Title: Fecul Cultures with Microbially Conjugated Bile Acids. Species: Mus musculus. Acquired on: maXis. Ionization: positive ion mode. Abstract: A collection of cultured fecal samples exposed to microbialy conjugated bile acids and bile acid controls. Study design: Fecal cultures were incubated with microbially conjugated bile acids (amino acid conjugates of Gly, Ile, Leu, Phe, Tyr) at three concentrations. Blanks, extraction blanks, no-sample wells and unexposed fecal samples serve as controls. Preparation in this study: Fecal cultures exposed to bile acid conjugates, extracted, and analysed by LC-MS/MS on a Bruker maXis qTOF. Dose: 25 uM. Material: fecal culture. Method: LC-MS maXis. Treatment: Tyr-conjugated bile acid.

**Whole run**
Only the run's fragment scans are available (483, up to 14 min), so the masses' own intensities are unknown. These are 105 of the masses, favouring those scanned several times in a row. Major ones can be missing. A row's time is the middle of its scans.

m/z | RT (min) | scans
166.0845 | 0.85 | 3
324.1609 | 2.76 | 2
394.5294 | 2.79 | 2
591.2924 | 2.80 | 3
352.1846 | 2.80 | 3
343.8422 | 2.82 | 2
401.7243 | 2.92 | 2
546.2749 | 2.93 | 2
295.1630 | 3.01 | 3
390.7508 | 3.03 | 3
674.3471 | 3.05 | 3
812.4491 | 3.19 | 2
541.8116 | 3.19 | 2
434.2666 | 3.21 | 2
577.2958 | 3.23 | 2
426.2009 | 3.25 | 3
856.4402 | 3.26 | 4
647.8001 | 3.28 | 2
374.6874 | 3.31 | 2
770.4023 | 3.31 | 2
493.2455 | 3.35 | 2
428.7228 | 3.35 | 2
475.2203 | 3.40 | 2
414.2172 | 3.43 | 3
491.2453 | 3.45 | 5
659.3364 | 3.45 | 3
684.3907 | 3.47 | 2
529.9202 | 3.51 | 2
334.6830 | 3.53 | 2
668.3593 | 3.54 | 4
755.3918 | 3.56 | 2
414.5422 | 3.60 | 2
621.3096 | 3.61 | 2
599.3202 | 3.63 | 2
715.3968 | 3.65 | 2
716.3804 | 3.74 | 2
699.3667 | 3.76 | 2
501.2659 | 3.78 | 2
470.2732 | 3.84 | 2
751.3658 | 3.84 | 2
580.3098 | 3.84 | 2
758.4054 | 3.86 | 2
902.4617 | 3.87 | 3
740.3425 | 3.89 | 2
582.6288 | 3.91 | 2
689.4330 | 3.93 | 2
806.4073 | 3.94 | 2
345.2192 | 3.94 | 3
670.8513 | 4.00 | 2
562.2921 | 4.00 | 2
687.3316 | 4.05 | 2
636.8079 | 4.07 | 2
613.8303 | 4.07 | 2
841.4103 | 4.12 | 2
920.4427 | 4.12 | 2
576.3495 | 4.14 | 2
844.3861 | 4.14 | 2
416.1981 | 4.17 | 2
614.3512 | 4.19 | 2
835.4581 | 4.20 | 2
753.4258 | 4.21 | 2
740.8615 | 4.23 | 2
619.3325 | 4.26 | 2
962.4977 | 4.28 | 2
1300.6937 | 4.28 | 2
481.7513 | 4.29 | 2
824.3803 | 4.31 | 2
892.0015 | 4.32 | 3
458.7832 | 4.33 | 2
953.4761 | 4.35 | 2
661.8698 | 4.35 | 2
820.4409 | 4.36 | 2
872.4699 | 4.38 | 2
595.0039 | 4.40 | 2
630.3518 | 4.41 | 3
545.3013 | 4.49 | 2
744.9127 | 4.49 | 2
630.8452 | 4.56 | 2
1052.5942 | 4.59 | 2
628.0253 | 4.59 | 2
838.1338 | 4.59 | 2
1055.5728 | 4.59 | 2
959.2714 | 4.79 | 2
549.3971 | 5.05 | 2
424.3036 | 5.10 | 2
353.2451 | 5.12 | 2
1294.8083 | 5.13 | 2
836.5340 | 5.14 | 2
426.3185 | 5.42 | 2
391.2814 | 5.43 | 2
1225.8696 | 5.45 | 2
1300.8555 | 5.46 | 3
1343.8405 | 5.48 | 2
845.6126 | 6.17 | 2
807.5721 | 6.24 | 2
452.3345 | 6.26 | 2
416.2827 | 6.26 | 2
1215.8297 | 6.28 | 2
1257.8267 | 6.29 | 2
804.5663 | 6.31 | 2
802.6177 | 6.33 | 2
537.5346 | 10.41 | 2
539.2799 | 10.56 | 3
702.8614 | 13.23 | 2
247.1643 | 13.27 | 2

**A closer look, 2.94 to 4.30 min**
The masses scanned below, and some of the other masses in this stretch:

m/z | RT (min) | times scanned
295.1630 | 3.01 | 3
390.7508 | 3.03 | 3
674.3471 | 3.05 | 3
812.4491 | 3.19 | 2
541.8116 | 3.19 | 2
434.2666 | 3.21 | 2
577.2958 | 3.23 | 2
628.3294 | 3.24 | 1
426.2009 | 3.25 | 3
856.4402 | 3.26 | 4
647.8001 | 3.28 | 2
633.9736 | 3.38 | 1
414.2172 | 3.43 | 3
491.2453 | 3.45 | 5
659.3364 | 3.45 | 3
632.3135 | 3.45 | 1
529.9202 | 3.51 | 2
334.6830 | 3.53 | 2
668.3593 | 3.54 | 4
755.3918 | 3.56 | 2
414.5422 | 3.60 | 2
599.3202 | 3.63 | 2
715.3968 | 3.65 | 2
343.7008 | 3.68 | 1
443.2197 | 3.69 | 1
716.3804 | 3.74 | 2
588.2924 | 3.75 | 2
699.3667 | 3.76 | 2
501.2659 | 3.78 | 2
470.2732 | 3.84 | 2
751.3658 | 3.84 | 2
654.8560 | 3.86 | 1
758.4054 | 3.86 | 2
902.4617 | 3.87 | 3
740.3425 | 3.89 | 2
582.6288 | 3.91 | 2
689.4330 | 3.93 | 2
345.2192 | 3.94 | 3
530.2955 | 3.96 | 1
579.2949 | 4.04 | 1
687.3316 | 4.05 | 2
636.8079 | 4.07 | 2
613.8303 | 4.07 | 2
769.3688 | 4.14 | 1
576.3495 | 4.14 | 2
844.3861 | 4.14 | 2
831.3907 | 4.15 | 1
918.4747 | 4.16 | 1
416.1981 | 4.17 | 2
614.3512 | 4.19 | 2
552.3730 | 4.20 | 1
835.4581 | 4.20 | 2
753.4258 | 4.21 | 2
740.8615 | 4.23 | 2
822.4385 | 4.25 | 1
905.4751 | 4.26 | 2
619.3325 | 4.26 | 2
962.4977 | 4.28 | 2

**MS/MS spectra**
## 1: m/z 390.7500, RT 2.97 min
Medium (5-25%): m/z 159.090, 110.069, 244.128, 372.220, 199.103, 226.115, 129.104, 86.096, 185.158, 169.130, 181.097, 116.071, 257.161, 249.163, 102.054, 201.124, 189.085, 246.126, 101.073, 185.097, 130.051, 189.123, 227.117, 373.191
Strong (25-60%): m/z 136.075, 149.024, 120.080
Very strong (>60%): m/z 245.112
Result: By mass alone: 159.090 C10H11N2+, 136.075 C8H10NO+, 120.080 C8H10N+, 110.069 C5H8N3+, 102.054 C4H8NO2+, 86.096 C5H12N+.

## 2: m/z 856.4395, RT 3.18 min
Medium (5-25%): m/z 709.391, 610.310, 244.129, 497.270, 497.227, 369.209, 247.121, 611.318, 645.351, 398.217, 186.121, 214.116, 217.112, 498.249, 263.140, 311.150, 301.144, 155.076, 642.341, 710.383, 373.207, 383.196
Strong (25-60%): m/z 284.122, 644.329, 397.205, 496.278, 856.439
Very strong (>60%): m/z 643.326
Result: C37H62N9O14+; most likely C37H61N9O14 as [M+H]+. No structure assigned.
Peak formulas, by exact mass: 186.121: C8H16N3O2+; 214.116: C9H16N3O3+; 244.129: C11H14N7+; 247.121: C17H15N2+; 263.140: C19H19O+; 301.144: C7H21N6O7+; 311.150: C22H19N2+; 856.439: C37H62N9O14+ precursor
Structure candidates for C37H61N9O14 [M+H]+, most likely first: CCC(C)C(NC(=O)C(CCC(=O)O)NC(=O)CNC(=O)C1CCCN1C(=O)C(NC(=O)C(N)CC(N)=O)C(C)C)C(=O)NC(C(=O)NC(CCC(=O)O)C(=O)O)C(C)C (in silico) (7%); CC(C)CC(NC(=O)C(CCC(=O)O)NC(=O)CNC(=O)C1CCCN1C(=O)C(NC(=O)C(N)CC(N)=O)C(C)C)C(=O)NC(C(=O)NC(CCC(=O)O)C(=O)O)C(C)C (in silico) (4%); not listed (89%)

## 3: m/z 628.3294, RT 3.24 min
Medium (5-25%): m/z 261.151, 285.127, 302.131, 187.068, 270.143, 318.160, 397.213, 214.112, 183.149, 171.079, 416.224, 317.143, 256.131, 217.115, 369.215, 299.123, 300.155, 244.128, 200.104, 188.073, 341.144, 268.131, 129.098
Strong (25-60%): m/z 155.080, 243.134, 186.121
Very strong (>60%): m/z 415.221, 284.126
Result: Tentative composition C27H46N7O10+. A better scan would help confirm this.
Peak formulas, by exact mass: 155.080: C7H11N2O2+; 171.079: C12H11O+; 186.121: C8H16N3O2+; 187.068: C5H9N5O3+•; 200.104: C11H12N4+•; 256.131: C16H18NO2+; 268.131: C17H18NO2+; 284.126: C17H18NO3+; 317.143: C12H21N4O6+; 318.160: C8H24N5O8+; 369.215: C22H29N2O3+

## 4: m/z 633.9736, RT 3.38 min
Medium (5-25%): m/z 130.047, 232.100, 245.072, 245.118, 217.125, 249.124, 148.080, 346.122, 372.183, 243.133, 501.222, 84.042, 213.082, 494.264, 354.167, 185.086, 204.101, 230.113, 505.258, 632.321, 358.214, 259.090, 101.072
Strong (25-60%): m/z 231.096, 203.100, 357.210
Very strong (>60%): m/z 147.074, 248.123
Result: By mass alone: 147.074 C5H11N2O3+.

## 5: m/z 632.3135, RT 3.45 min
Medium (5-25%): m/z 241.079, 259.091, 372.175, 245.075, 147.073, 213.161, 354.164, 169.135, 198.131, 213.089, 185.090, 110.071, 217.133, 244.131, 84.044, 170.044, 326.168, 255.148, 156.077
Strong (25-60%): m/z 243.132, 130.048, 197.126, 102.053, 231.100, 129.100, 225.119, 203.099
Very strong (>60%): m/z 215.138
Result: Tentative composition C27H46N5O12+. A better scan would help confirm this.
Peak formulas, by exact mass: 84.044: C4H6NO+; 102.053: C4H8NO2+; 129.100: C6H13N2O+; 185.090: C8H13N2O3+; 197.126: C10H17N2O2+; 213.089: C14H13O2+; 213.161: C16H21+; 215.138: C10H19N2O3+; 231.100: C14H15O3+; 241.079: C10H13N2O5+; 243.132: C11H19N2O4+; 244.131: C15H18NO2+; 245.075: C9H13N2O6+; 255.148: C16H19N2O+; 259.091: C10H15N2O6+; 326.168: C15H24N3O5+; 372.175: C18H28O8+•

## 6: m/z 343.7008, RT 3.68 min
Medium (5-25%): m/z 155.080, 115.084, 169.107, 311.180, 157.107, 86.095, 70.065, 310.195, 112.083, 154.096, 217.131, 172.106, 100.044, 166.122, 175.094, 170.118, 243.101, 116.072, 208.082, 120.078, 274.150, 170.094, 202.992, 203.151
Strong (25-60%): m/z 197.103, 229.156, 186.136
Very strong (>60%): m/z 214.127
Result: By mass alone: 86.095 C5H12N+, 70.065 C4H8N+.

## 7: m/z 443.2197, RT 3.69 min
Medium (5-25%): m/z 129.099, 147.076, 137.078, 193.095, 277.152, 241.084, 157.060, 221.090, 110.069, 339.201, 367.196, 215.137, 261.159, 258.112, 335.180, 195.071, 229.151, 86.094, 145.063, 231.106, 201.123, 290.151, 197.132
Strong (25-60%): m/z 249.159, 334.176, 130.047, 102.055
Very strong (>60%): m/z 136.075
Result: By mass alone: 136.075 C8H10NO+, 102.055 C4H8NO2+.

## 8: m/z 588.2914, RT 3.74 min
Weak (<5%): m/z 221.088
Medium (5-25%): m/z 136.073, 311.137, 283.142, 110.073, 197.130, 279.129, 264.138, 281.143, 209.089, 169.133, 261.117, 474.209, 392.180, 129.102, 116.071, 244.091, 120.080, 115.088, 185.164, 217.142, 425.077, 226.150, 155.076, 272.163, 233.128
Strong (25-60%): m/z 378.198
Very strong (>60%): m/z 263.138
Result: By mass alone: 129.102 C6H13N2O+, 120.080 C8H10N+.

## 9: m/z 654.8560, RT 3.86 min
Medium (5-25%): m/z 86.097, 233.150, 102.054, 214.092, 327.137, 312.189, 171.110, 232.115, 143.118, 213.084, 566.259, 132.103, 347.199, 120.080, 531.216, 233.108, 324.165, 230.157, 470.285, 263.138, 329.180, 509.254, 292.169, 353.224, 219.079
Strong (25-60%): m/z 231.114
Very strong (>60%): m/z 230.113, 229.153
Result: By mass alone: 120.080 C8H10N+, 102.054 C4H8NO2+.

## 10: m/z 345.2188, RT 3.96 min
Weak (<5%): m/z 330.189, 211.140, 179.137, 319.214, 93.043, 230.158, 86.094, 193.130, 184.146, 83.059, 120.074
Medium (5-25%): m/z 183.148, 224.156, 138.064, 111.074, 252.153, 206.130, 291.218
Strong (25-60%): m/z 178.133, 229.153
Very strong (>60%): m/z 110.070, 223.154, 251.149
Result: Probably not a sample metabolite as such: magnesium adduct ion, MgC13H34N2O5Na+.

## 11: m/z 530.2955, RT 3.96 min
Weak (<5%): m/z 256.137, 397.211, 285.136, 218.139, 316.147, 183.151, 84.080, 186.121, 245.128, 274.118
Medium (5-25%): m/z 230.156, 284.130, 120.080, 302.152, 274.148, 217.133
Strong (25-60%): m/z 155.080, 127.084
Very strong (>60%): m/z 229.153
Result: Tentatively CCC(C)C(NC(=O)C1CCCN1C(=O)C(Cc1ccccc1)NC(=O)C1CCCN1C(=O)CN)C(=O)O or a related isomer (C27H39N5O6, [M+H]+).
Peak formulas, by exact mass: 120.080: C8H10N+; 155.080: C7H11N2O2+; 229.153: C11H21N2O3+; 256.137: C10H18N5O3+; 274.148: C10H20N5O4+
Structure candidates for C27H39N5O6 [M+H]+, most likely first: CCC(C)C(NC(=O)C1CCCN1C(=O)C(Cc1ccccc1)NC(=O)C1CCCN1C(=O)CN)C(=O)O (29%); CC(C)CC(NC(=O)C1CCCN1C(=O)C(Cc1ccccc1)NC(=O)C1CCCN1C(=O)CN)C(=O)O (17%); not listed (54%)

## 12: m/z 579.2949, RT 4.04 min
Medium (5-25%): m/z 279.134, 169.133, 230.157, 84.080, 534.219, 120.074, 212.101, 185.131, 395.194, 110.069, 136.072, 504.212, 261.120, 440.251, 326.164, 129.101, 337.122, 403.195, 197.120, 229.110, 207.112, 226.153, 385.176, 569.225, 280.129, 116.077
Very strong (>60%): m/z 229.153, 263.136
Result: By mass alone: 169.133 C9H17N2O+, 129.101 C6H13N2O+, 110.069 C5H8N3+, 84.080 C5H10N+.

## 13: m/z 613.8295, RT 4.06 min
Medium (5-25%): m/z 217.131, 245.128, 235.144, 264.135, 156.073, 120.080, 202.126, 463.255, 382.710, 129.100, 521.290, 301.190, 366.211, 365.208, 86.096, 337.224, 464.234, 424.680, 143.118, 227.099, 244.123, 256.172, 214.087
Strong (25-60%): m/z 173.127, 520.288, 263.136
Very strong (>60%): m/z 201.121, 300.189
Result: By mass alone: 120.080 C8H10N+, 86.096 C5H12N+.

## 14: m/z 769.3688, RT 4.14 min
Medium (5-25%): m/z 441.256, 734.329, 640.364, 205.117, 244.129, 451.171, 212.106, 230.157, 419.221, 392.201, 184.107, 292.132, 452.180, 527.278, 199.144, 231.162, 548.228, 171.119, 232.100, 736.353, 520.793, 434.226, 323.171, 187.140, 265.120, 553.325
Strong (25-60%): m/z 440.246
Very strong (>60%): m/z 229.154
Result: Neutral losses: H2O + NH3 to 734.329.

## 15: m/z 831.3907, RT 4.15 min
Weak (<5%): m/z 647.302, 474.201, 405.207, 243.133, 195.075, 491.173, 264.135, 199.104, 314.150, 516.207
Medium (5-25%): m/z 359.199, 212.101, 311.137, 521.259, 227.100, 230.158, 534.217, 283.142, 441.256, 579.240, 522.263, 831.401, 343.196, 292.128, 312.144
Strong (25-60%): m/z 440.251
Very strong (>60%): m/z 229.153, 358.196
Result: Tentative composition C43H55N6O11+.
Peak formulas, by exact mass: 212.101: C9H14N3O3+; 227.100: C10H15N2O4+; 229.153: C11H21N2O3+; 283.142: C17H19N2O2+; 311.137: C18H19N2O3+; 534.217: C29H32N3O7+

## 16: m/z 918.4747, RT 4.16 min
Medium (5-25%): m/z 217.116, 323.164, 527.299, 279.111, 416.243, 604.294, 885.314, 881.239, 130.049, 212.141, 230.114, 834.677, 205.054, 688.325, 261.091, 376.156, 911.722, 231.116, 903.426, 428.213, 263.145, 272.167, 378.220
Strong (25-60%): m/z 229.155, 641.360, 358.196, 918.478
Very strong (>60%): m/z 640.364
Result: By mass alone: 130.049 C5H8NO3+.

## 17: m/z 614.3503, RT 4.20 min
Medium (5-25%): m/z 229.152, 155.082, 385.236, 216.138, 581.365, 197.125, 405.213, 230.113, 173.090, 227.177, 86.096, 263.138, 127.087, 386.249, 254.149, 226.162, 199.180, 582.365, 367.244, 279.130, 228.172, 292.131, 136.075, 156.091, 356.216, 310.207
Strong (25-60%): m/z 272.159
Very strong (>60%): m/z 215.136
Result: By mass alone: 173.090 C7H13N2O3+, 86.096 C5H12N+.

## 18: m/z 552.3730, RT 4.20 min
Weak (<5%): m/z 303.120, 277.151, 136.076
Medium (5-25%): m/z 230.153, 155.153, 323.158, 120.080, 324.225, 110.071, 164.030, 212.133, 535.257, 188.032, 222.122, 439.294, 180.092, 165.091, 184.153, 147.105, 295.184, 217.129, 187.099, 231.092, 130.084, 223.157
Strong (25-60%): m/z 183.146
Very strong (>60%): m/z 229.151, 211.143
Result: C28H50N5O6+; most likely C28H49N5O6 as [M+H]+. No structure assigned. Class: Carboxylic acids and derivatives.
Peak formulas, by exact mass: 120.080: C8H10N+; 155.153: C9H19N2+; 184.153: C8H18N5+; 188.032: C10H6NO3+; 212.133: C5H18N5O4+; 222.122: C11H16N3O2+; 277.151: C15H21N2O3+; 295.184: C12H27N2O6+; 323.158: C16H23N2O5+; 324.225: C17H30N3O3+
Structure candidates for C28H49N5O6 [M+H]+, most likely first: CCC(C)C(N)C(=O)N1CCCC1C(=O)NC(C(=O)N1CCCC1C(=O)NC(C(=O)O)C(C)CC)C(C)CC (in silico) (17%); not listed (83%)

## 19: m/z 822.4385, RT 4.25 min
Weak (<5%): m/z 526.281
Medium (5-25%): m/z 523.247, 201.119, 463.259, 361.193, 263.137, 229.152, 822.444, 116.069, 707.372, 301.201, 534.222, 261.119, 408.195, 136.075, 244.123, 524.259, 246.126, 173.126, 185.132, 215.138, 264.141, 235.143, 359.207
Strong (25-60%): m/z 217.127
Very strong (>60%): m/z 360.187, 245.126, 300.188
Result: C42H60N7O10+; most likely C42H59N7O10 as [M+H]+. No structure assigned. Class: Carboxylic acids and derivatives.
Peak formulas, by exact mass: 116.069: C5H10NO2+; 136.075: C8H10NO+; 173.126: C8H17N2O2+; 215.138: C10H19N2O3+; 217.127: C8H17N4O3+; 229.152: C11H21N2O3+; 235.143: C13H19N2O2+; 244.123: C5H18N5O6+; 245.126: C14H17N2O2+; 263.137: C14H19N2O3+; 300.188: C14H26N3O4+; 301.201: C19H27NO2+•; 526.281: C24H40N5O8+
Structure candidates for C42H59N7O10 [M+H]+, most likely first: CC(C)CC(NC(=O)C(N)CO)C(=O)NC(C(=O)NC(Cc1ccc(O)cc1)C(=O)N1CCCC1C(=O)NC(Cc1ccccc1)C(=O)N1CCCC1C(=O)O)C(C)C (in silico) (11%); CCC(C)C(NC(=O)C(N)CO)C(=O)NC(C(=O)NC(Cc1ccc(O)cc1)C(=O)N1CCCC1C(=O)NC(Cc1ccccc1)C(=O)N1CCCC1C(=O)O)C(C)C (in silico) (4%); not listed (85%)

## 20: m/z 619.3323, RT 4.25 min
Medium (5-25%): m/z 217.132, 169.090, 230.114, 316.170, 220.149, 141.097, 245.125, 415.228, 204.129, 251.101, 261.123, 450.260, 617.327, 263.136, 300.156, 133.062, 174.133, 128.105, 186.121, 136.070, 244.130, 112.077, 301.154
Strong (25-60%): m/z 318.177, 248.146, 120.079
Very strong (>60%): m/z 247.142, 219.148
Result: By mass alone: 120.079 C8H10N+.

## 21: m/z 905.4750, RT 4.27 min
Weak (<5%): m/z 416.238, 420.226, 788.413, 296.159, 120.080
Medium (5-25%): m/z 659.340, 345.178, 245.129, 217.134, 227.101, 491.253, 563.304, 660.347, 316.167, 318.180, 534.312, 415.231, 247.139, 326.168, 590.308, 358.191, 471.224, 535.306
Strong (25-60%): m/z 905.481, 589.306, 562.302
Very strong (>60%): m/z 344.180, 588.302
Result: Tentatively CC(NC(=O)C(NC(=O)C(N)Cc1ccccc1)C(C)C)C(=O)N1CCCC1C(=O)NC(Cc1ccccc1)C(=O)N1CCCC1C(=O)NC(CCC(=O)O)C(=O)NC(C(=O)O)C(C)C or a related isomer (C46H64N8O11, [M+H]+). Class: Carboxylic acids and derivatives.
Peak formulas, by exact mass: 247.139: C10H15N8+; 659.340: C37H47N4O7+

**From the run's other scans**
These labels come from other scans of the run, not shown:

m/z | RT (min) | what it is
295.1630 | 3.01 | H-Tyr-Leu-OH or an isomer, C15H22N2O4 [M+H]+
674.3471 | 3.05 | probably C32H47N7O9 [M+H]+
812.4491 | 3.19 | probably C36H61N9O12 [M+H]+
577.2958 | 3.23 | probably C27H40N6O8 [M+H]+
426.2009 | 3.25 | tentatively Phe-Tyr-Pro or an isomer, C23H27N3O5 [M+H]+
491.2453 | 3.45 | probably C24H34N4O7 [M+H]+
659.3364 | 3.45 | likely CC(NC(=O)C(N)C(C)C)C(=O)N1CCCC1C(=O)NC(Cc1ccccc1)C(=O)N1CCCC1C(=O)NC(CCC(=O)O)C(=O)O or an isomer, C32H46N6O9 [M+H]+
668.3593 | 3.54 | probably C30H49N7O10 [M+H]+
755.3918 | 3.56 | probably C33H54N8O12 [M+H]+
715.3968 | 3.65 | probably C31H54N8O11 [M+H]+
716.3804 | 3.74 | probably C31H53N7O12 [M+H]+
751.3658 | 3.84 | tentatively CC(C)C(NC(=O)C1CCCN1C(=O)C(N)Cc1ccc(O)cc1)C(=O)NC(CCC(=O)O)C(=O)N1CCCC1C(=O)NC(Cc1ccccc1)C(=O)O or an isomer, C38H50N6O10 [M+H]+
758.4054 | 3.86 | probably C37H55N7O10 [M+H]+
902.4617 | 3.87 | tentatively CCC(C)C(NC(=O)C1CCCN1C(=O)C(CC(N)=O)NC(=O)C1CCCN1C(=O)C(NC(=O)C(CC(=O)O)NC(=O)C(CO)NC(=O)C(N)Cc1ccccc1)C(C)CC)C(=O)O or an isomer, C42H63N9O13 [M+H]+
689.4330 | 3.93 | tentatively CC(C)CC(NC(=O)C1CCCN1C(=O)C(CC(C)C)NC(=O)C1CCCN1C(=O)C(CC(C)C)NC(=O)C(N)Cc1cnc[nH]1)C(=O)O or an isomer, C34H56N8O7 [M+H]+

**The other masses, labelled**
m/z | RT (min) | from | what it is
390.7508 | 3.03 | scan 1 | unassigned
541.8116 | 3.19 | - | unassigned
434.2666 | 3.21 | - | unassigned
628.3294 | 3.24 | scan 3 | tentatively C27H46N7O10+
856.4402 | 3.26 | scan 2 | probably C37H61N9O14 [M+H]+
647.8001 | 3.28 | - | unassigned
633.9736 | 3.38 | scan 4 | unassigned
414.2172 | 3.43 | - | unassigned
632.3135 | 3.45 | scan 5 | tentatively C27H46N5O12+
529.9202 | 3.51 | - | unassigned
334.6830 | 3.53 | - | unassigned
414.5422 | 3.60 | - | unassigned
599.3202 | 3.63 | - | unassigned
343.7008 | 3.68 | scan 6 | unassigned
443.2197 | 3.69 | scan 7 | unassigned
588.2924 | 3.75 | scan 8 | unassigned
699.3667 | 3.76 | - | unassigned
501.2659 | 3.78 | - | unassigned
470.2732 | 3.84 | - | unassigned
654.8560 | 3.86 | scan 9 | unassigned
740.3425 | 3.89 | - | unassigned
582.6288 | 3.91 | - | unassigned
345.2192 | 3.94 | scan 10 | probably a magnesium adduct ion
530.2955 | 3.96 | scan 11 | tentatively CCC(C)C(NC(=O)C1CCCN1C(=O)C(Cc1ccccc1)NC(=O)C1CCCN1C(=O)CN)C(=O)O or an isomer, C27H39N5O6 [M+H]+
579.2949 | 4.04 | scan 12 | unassigned
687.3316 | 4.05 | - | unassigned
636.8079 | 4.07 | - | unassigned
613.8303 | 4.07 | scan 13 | unassigned
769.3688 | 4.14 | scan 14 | unassigned
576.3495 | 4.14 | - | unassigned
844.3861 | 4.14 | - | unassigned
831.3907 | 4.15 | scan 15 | tentatively C43H55N6O11+
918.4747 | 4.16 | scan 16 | unassigned
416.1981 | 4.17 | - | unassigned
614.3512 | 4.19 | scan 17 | unassigned
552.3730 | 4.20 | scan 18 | probably C28H49N5O6 [M+H]+
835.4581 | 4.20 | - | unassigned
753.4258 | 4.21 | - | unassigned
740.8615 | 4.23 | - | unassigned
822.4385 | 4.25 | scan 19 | probably C42H59N7O10 [M+H]+
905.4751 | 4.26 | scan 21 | tentatively CC(NC(=O)C(NC(=O)C(N)Cc1ccccc1)C(C)C)C(=O)N1CCCC1C(=O)NC(Cc1ccccc1)C(=O)N1CCCC1C(=O)NC(CCC(=O)O)C(=O)NC(C(=O)O)C(C)C or an isomer, C46H64N8O11 [M+H]+
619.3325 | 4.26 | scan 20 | unassigned
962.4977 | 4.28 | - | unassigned